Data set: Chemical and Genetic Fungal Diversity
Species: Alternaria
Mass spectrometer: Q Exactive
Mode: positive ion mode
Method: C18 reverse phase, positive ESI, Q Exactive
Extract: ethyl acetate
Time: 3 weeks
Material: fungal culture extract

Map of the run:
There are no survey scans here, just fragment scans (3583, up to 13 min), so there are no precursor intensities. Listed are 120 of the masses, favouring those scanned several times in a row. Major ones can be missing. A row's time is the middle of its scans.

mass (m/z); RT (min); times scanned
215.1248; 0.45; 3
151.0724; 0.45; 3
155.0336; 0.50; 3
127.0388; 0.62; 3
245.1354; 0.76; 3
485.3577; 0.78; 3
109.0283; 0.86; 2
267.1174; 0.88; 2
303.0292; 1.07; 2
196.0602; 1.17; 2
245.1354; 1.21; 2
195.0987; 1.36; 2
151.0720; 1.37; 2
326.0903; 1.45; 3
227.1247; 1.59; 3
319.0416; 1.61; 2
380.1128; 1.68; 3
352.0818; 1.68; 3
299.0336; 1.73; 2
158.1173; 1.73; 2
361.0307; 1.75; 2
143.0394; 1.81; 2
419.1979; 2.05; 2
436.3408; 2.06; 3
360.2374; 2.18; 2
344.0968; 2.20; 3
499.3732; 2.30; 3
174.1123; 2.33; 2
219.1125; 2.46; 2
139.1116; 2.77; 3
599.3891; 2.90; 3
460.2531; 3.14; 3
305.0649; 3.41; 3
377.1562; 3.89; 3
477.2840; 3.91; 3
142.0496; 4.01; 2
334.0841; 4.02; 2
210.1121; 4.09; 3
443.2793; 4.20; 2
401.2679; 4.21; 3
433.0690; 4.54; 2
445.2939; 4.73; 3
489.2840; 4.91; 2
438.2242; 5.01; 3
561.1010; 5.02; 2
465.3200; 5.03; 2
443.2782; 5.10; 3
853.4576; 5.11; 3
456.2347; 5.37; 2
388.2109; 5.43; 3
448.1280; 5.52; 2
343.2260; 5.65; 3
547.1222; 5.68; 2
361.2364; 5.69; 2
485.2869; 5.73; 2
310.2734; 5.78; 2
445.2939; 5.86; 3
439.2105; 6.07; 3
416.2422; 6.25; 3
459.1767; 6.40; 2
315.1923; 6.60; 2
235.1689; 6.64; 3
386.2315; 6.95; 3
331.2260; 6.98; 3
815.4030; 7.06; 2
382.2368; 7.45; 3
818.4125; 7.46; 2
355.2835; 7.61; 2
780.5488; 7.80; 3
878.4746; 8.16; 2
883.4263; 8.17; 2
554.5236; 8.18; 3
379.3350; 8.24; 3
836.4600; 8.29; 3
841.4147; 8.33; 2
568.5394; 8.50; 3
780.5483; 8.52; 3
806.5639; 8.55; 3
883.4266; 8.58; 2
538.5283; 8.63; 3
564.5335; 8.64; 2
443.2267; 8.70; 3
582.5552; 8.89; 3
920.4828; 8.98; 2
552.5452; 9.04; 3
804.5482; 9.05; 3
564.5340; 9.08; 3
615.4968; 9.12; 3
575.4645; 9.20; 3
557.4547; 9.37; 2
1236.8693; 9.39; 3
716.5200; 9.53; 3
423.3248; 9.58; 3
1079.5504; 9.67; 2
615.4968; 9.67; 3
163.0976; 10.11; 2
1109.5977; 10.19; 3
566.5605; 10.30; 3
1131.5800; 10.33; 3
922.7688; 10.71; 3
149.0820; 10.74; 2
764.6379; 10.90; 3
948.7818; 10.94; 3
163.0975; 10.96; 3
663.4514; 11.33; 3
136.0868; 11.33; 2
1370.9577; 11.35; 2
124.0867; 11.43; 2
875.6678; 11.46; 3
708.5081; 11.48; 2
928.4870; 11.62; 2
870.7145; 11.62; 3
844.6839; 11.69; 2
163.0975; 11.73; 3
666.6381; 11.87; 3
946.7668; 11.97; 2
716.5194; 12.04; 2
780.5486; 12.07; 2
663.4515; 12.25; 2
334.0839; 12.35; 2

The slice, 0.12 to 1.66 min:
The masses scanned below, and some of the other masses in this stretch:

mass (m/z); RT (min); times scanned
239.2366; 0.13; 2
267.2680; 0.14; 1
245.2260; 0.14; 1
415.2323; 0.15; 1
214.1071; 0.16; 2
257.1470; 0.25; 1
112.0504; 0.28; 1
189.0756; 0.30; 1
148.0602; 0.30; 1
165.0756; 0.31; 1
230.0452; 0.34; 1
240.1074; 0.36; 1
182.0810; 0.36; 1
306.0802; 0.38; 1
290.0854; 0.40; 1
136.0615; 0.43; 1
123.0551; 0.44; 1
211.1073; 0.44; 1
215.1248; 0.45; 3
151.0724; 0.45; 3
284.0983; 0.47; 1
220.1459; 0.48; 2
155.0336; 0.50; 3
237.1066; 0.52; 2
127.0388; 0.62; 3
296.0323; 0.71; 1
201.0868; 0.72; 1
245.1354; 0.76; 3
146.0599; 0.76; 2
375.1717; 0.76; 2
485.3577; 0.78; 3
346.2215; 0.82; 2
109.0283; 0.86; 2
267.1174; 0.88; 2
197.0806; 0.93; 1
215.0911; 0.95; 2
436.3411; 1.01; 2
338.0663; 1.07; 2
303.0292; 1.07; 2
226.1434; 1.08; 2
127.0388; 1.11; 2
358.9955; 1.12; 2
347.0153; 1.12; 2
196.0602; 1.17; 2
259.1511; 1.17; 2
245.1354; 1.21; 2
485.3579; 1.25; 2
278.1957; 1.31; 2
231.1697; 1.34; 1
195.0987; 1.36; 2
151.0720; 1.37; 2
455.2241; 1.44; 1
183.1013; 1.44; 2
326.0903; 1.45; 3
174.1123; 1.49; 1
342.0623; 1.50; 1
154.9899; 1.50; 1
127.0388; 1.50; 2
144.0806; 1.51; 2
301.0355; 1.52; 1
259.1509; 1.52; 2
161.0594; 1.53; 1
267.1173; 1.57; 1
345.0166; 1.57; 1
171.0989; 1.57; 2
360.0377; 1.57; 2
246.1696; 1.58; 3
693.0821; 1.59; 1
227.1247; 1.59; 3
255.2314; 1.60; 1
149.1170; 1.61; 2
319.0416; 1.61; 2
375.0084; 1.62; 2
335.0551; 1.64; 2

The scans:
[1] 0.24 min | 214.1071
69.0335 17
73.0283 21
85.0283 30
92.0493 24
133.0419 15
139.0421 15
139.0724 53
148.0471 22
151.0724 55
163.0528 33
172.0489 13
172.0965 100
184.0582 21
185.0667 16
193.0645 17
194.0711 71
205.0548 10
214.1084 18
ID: The ion is C10H16NO4+. A better scan would help confirm this. Much of the strong signal is not assigned to this ion.

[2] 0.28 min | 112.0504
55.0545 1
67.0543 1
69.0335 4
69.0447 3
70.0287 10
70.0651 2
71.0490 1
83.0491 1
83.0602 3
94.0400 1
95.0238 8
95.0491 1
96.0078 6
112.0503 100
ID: Ion C4H6N3O+, likely [M+H]+ of C4H5N3O; structure open. Likely class: Diazines.
Peak assignments: 69.0447: C3H5N2+ loss of HNCO | 70.0287: C3H4NO+ loss of CH2N2 | 94.0400: C4H4N3+ loss of H2O | 95.0238: C4H3N2O+ loss of NH3 | 112.0503: C4H6N3O+ (precursor)
Chance of each structure for C4H5N3O [M+H]+: Isocytosine, Nc1nc(=O)cc[nH]1 36% | Cytosine, N=c1ccnc(O)[nH]1 13% | 1,3-dihydro-1,3,5-triazepin-2-one, O=C1NC=CN=CN1 7% | something else 44%

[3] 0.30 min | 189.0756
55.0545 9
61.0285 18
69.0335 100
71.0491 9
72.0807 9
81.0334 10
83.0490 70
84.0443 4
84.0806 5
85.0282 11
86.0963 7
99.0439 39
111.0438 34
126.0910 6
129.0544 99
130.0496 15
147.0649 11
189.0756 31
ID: Ion C8H13O5+, likely [M+H]+ of C8H12O5; structure open.
Peak assignments: 55.0545: C4H7+ | 61.0285: C2H5O2+ | 69.0335: C4H5O+ | 71.0491: C4H7O+ | 81.0334: C5H5O+ | 83.0490: C5H7O+ | 85.0282: C4H5O2+ | 99.0439: C5H7O2+ loss of C3H6O3 | 111.0438: C6H7O2+ loss of C2H6O3 | 129.0544: C6H9O3+ loss of C2H4O2 | 147.0649: C6H11O4+ loss of C2H2O | 189.0756: C8H13O5+ (precursor)
Chance of each structure for C8H12O5 [M+H]+: Isosorbide-2-acetate, CC(=O)OC1COC2C(O)COC12 20% | CC(=O)OC1CC2OCC(O2)C1O 4% | something else 76%

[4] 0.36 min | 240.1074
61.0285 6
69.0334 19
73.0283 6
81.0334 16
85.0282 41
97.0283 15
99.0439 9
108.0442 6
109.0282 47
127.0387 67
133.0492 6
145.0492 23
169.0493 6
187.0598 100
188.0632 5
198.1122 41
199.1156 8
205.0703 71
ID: Ion C8H18NO7+, likely [M+NH4]+ of C8H14O7; structure open.
Peak assignments: 61.0285: C2H5O2+ | 69.0334: C4H5O+ | 73.0283: C3H5O2+ | 81.0334: C5H5O+ | 85.0282: C4H5O2+ | 97.0283: C5H5O2+ | 99.0439: C5H7O2+ | 109.0282: C6H5O2+ | 127.0387: C6H7O3+ | 133.0492: C5H9O4+ | 145.0492: C6H9O4+ | 169.0493: C8H9O4+ | 187.0598: C8H11O5+ loss of 2 H2O + NH3 | 205.0703: C8H13O6+ loss of H2O + NH3

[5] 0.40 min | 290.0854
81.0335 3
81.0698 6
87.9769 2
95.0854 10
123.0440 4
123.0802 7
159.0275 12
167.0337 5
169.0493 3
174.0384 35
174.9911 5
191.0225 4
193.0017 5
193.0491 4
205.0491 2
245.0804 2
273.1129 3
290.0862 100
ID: Ion C10H13N5NaO4+, likely [M+Na]+ of C10H13N5O4; structure open.
Peak assignments: 81.0335: C5H5O+ | 81.0698: C6H9+ | 95.0854: C7H11+ | 123.0440: C7H7O2+ | 159.0275: C5H4N4NaO+ | 174.0384: C5H5N5NaO+ | 290.0862: C10H13N5NaO4+ (precursor)
Chance of each structure for C10H13N5O4 [M+Na]+: 2'-Deoxyguanosine, N=c1nc(O)c2ncn(C3CC(O)C(CO)O3)c2[nH]1 27% | Nc1nc(=O)c2ncn(C3OC(CO)CC3O)c2[nH]1 6% | Nn1cnc2c(ncn2C2CC(O)C(CO)O2)c1=O 4% | 5-[6-(hydroxyamino)purin-9-yl]-2-(hydroxymethyl)oxolan-3-ol, OCC1OC(n2cnc3c(NO)ncnc32)CC1O 3% | something else 60%

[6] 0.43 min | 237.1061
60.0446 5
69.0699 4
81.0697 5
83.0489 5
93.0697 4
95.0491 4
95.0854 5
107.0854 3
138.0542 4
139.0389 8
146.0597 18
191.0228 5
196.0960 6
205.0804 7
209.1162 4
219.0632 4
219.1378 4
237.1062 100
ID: Mass differences fit CH4O to 205.0804. Low-mass fragments fit 107.0854 C8H11+, 95.0854 C7H11+, 95.0491 C6H7O+, 93.0697 C7H9+, 83.0489 C5H7O+, 81.0697 C6H9+, 69.0699 C5H9+, 60.0446 C2H6NO+. No confident formula. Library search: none.

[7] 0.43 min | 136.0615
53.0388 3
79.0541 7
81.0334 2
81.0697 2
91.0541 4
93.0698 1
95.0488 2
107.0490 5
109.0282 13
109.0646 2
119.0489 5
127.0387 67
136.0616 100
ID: Tentative composition C5H6N5+.

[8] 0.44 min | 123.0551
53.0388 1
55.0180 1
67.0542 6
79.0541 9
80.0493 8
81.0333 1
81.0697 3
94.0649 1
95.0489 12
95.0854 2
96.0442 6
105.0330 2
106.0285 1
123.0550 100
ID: The ion is C6H7N2O+.

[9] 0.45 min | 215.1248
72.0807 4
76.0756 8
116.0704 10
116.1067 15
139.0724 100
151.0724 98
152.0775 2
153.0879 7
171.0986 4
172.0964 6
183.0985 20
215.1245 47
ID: Tentatively 2-N,4-N-bis(methoxymethyl)-1,3,5-triazine-2,4,6-triamine, COCNc1nc(N)nc(NCOC)n1 (C7H14N6O2, [M+H]+). Likely class: Triazines.
Peak assignments: 72.0807: C4H10N+ | 76.0756: C3H10NO+ | 183.0985: C6H11N6O+ loss of CH4O | 215.1245: C7H15N6O2+ (precursor)
Chance of each structure for C7H14N6O2 [M+H]+: 2-N,4-N-bis(methoxymethyl)-1,3,5-triazine-2,4,6-triamine, COCNc1nc(N)nc(NCOC)n1 67% | 2-N,2-N-bis(methoxymethyl)-1,3,5-triazine-2,4,6-triamine, COCN(COC)c1nc(N)nc(N)n1 10% | something else 23%

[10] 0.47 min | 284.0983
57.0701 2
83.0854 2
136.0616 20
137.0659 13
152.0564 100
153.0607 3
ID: Ion C10H14N5O5+, likely [M+H]+ of C10H13N5O5; structure open.
Peak assignments: 136.0616: C5H6N5+ | 152.0564: C5H6N5O+
Chance of each structure for C10H13N5O5 [M+H]+: Guanosine, Nc1nc2c(ncn2C2OC(CO)C(O)C2O)c(=O)[nH]1 13% | Nc1c2ncn(C3OC(CO)C(O)C3O)c2nc[n+]1[O-] 5% | something else 82%

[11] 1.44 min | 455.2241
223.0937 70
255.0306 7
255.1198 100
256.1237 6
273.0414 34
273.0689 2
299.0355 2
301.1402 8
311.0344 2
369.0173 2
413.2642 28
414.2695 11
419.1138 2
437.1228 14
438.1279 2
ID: Tentative composition C21H36NaO9+.
Peak assignments: 223.0937: C10H16NaO4+ | 255.1198: C11H20NaO5+

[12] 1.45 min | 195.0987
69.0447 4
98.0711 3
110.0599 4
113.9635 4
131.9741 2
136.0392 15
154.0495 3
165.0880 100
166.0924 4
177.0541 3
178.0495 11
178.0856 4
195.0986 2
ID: Tentative composition C9H16NaO3+. A better scan would help confirm this.
Peak assignments: 165.0880: C8H14NaO2+ loss of CH2O | 195.0986: C9H16NaO3+ (precursor)

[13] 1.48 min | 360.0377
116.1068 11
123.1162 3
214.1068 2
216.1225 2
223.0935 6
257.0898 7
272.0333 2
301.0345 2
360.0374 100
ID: Low-mass fragments fit 123.1162 C9H15+, 116.1068 C6H14NO+. No confident formula. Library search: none.

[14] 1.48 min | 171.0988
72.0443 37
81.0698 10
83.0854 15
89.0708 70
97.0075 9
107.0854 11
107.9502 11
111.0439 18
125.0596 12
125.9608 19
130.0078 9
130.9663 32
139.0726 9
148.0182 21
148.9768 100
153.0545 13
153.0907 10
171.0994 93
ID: Low-mass fragments fit 125.0596 C7H9O2+, 111.0439 C6H7O2+. No confident formula. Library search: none.

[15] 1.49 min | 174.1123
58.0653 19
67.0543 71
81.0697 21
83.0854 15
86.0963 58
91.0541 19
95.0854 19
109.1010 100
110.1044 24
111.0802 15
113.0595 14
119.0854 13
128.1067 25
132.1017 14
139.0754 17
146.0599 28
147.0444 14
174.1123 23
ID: The ion is C8H16NO3+.
Peak assignments: 58.0653: C3H8N+ | 67.0543: C5H7+ | 81.0697: C6H9+ loss of C2H7NO3 | 83.0854: C6H11+ loss of C2H5NO3 | 86.0963: C5H12N+ loss of C3H4O3 | 91.0541: C7H7+ | 95.0854: C7H11+ loss of CH5NO3 | 111.0802: C7H11O+ loss of CH5NO2 | 113.0595: C6H9O2+ loss of C2H7NO | 128.1067: C7H14NO+ loss of CH2O2 | 132.1017: C6H14NO2+ loss of C2H2O | 139.0754: C8H11O2+ loss of H2O + NH3 | 174.1123: C8H16NO3+ (precursor)

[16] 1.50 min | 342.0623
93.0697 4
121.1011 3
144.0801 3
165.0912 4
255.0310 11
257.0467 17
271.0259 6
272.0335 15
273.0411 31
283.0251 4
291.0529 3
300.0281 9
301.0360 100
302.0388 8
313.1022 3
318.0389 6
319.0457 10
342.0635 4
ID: Likely iron adduct ion: FeC13H20NO6+.

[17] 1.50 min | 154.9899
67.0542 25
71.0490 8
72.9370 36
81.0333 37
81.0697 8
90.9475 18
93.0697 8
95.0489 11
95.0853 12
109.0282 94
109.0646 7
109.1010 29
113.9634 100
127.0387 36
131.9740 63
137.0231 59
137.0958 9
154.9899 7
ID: Likely iron adduct ion: FeC4H7N2O+.

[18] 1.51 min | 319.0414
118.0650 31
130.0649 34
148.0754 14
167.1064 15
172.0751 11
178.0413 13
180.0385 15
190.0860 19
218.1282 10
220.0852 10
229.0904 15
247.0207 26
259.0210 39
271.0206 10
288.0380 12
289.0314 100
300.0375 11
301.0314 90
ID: Likely metal adduct ion.

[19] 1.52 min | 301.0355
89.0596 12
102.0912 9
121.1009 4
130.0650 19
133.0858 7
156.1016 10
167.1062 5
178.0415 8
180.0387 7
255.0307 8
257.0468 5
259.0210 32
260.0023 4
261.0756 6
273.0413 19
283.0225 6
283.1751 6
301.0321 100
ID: Mass differences fit CO to 273.0413, CO2 to 257.0468, CH2O2 to 255.0307. Low-mass fragments fit 130.0650 C9H8N+, 89.0596 C4H9O2+. No confident formula. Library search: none.

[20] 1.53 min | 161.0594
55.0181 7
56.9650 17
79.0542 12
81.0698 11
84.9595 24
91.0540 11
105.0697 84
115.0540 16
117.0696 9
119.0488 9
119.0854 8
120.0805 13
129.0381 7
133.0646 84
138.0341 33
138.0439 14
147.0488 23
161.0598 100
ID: Mass differences fit CO to 133.0646, C2H2O to 119.0488, CO2 to 117.0696, CH2O2 to 115.0540. Low-mass fragments fit 117.0696 C9H9+, 115.0540 C9H7+, 105.0697 C8H9+, 91.0540 C7H7+, 81.0698 C6H9+, 79.0542 C6H7+, 55.0181 C3H3O+. No confident formula. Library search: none.

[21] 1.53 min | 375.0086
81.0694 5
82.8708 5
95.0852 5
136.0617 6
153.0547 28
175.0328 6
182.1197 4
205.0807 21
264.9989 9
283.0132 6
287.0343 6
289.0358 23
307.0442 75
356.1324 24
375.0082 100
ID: Low-mass fragments fit 153.0547 C8H9O3+, 136.0617 C5H6N5+, 95.0852 C7H11+, 81.0694 C6H9+. No confident formula. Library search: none.

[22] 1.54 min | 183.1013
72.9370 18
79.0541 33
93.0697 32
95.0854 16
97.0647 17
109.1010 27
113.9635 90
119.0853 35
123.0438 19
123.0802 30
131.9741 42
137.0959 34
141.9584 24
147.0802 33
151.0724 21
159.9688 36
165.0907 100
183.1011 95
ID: Ion C10H15O3+, likely [M+H]+ of C10H14O3; structure open.
Peak assignments: 79.0541: C6H7+ | 93.0697: C7H9+ loss of C3H6O3 | 95.0854: C7H11+ loss of C3H4O3 | 97.0647: C6H9O+ loss of C4H6O2 | 109.1010: C8H13+ loss of C2H2O3 | 119.0853: C9H11+ loss of CH2O2 + H2O | 123.0438: C7H7O2+ loss of C3H8O | 123.0802: C8H11O+ loss of C2H4O2 | 137.0959: C9H13O+ loss of CH2O2 | 147.0802: C10H11O+ loss of 2 H2O | 165.0907: C10H13O2+ loss of H2O | 183.1011: C10H15O3+ (precursor)

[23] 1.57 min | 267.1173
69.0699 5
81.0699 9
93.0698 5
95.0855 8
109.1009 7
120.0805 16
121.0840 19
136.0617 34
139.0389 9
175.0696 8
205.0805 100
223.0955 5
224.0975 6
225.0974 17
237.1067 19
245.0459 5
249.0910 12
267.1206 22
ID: Ion C8H16N6NaO3+, likely [M+Na]+ of C8H16N6O3; structure open. A better scan would help confirm this.
Peak assignments: 136.0617: C5H6N5+ | 205.0805: C6H10N6NaO+ loss of C2H6O2 | 237.1067: C7H14N6NaO2+ loss of CH2O
Chance of each structure for C8H16N6O3 [M+Na]+: COCN(COC)c1nc(N)nc(NCO)n1 34% | COCNc1nc(NCO)nc(NCOC)n1 7% | COCNc1nc(N)nc(N(CO)COC)n1 4% | something else 55%

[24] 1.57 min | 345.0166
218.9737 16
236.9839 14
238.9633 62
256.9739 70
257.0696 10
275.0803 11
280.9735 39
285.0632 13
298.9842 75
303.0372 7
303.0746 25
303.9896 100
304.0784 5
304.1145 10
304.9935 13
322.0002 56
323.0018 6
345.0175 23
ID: Likely inorganic or metal-containing ion.

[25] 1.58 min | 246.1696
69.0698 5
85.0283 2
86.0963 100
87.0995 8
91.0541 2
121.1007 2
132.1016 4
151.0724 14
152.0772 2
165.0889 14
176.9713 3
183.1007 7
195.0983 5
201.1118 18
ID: Tentative composition C12H24NO4+. A better scan would help confirm this.
Peak assignments: 69.0698: C5H9+ | 183.1007: C10H15O3+ | 201.1118: C10H17O4+ loss of C2H7N

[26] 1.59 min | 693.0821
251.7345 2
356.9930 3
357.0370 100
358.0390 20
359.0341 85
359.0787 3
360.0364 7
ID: Candidate ion formulas, none certain: C31H21N2O17+ 0.09. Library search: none.

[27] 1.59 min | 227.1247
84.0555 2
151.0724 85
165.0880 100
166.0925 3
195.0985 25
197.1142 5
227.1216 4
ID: Tentative composition C8H15N6O2+. This ion alone may not settle the call.
Peak assignments: 165.0880: C6H9N6+ loss of C2H6O2 | 195.0985: C7H11N6O+ loss of CH4O | 197.1142: C7H13N6O+ loss of CH2O

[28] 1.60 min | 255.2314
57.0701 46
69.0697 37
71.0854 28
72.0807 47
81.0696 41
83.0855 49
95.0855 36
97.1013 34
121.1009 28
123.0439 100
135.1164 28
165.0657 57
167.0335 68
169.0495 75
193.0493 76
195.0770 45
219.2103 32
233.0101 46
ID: Mass differences fit 2 H2O to 219.2103. Low-mass fragments fit 97.1013 C7H13+, 95.0855 C7H11+, 83.0855 C6H11+, 81.0696 C6H9+, 71.0854 C5H11+, 69.0697 C5H9+, 57.0701 C4H9+. No confident formula. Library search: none.

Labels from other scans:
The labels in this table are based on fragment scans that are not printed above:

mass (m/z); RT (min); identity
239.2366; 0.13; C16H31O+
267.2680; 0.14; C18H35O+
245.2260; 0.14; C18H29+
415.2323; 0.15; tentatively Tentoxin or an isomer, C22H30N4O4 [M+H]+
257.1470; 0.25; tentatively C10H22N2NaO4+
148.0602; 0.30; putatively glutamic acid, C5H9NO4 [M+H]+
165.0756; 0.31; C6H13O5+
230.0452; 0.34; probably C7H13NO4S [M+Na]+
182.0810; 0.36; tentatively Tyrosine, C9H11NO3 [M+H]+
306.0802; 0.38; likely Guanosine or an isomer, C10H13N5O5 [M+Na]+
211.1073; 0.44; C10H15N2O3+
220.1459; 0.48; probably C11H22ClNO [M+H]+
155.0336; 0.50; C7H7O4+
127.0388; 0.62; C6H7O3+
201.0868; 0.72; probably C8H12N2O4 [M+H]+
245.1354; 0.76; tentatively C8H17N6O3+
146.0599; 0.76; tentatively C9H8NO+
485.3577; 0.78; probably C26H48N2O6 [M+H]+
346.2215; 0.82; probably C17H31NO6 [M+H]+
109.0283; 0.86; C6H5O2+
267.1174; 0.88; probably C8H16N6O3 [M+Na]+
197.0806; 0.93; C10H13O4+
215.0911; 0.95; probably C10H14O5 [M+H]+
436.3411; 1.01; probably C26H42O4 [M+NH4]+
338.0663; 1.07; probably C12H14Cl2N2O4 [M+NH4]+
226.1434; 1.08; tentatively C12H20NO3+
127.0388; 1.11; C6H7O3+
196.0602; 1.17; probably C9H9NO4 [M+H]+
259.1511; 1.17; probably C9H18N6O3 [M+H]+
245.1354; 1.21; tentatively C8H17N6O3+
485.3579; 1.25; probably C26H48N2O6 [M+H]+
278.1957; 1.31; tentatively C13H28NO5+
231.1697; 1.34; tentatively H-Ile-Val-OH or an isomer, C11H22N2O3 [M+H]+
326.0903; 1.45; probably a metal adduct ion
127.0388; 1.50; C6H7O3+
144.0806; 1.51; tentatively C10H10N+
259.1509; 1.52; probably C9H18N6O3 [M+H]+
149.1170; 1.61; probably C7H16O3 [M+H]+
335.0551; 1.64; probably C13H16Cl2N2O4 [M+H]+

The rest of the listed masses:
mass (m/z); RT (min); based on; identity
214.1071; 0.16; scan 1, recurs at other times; probably C10H16NO4+ (the spectrum may be mixed) (perhaps background, or a peak's tail)
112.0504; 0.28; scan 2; probably C4H5N3O [M+H]+
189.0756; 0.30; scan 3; probably C8H12O5 [M+H]+
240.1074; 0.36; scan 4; probably C8H14O7 [M+NH4]+
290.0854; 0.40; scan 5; probably C10H13N5O4 [M+Na]+
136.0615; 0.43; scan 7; tentatively C5H6N5+
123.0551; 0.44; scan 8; probably C6H7N2O+
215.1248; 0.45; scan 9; tentatively 2-N,4-N-bis(methoxymethyl)-1,3,5-triazine-2,4,6-triamine, C7H14N6O2 [M+H]+, usually a lab contaminant
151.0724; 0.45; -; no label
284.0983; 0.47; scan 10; probably C10H13N5O5 [M+H]+
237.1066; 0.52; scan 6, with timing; probably [M+Na]+ of the molecule that gives 215.1248 (C7H14N6O2), usually a lab contaminant
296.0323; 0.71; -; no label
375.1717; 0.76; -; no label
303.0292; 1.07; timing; probably [M+H-H2O]+ of the molecule that gives 338.0663 (C12H14Cl2N2O4)
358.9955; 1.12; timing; probably [M+K]+ of the molecule that gives 338.0663 (C12H14Cl2N2O4)
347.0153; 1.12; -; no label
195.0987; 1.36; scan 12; tentatively C9H16NaO3+
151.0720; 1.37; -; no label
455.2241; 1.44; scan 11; tentatively C21H36NaO9+
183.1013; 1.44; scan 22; probably C10H14O3 [M+H]+
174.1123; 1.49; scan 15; C8H16NO3+
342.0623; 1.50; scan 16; probably an iron adduct ion
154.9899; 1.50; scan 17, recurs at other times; probably an iron adduct ion (perhaps background, or a peak's tail)
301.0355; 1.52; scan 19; no label
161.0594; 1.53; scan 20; no label
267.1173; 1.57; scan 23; probably C8H16N6O3 [M+Na]+
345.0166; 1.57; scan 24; probably an inorganic or metal-containing ion
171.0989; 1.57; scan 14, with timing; probably [M+Na]+ of the molecule that gives 149.1170 (C7H16O3)
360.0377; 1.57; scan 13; no label
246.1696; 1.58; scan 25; tentatively C12H24NO4+
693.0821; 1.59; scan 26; no label
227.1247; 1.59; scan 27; tentatively C8H15N6O2+
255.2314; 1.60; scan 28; no label
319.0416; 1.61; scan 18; probably a metal adduct ion
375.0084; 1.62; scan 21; no label

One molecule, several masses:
- At 0.45 min, 2 masses probably come from one molecule, tentatively 2-N,4-N-bis(methoxymethyl)-1,3,5-triazine-2,4,6-triamine (C7H14N6O2), usually a lab contaminant: 215.1248 [M+H]+ and 237.1066 [M+Na]+.
- At 1.07 min, 3 masses probably come from one molecule, C12H14Cl2N2O4: 338.0663 [M+NH4]+, 358.9955 [M+K]+ and 303.0292 [M+H-H2O]+.
- At 1.61 min, 2 masses probably come from one molecule, C7H16O3: 149.1170 [M+H]+ and 171.0989 [M+Na]+.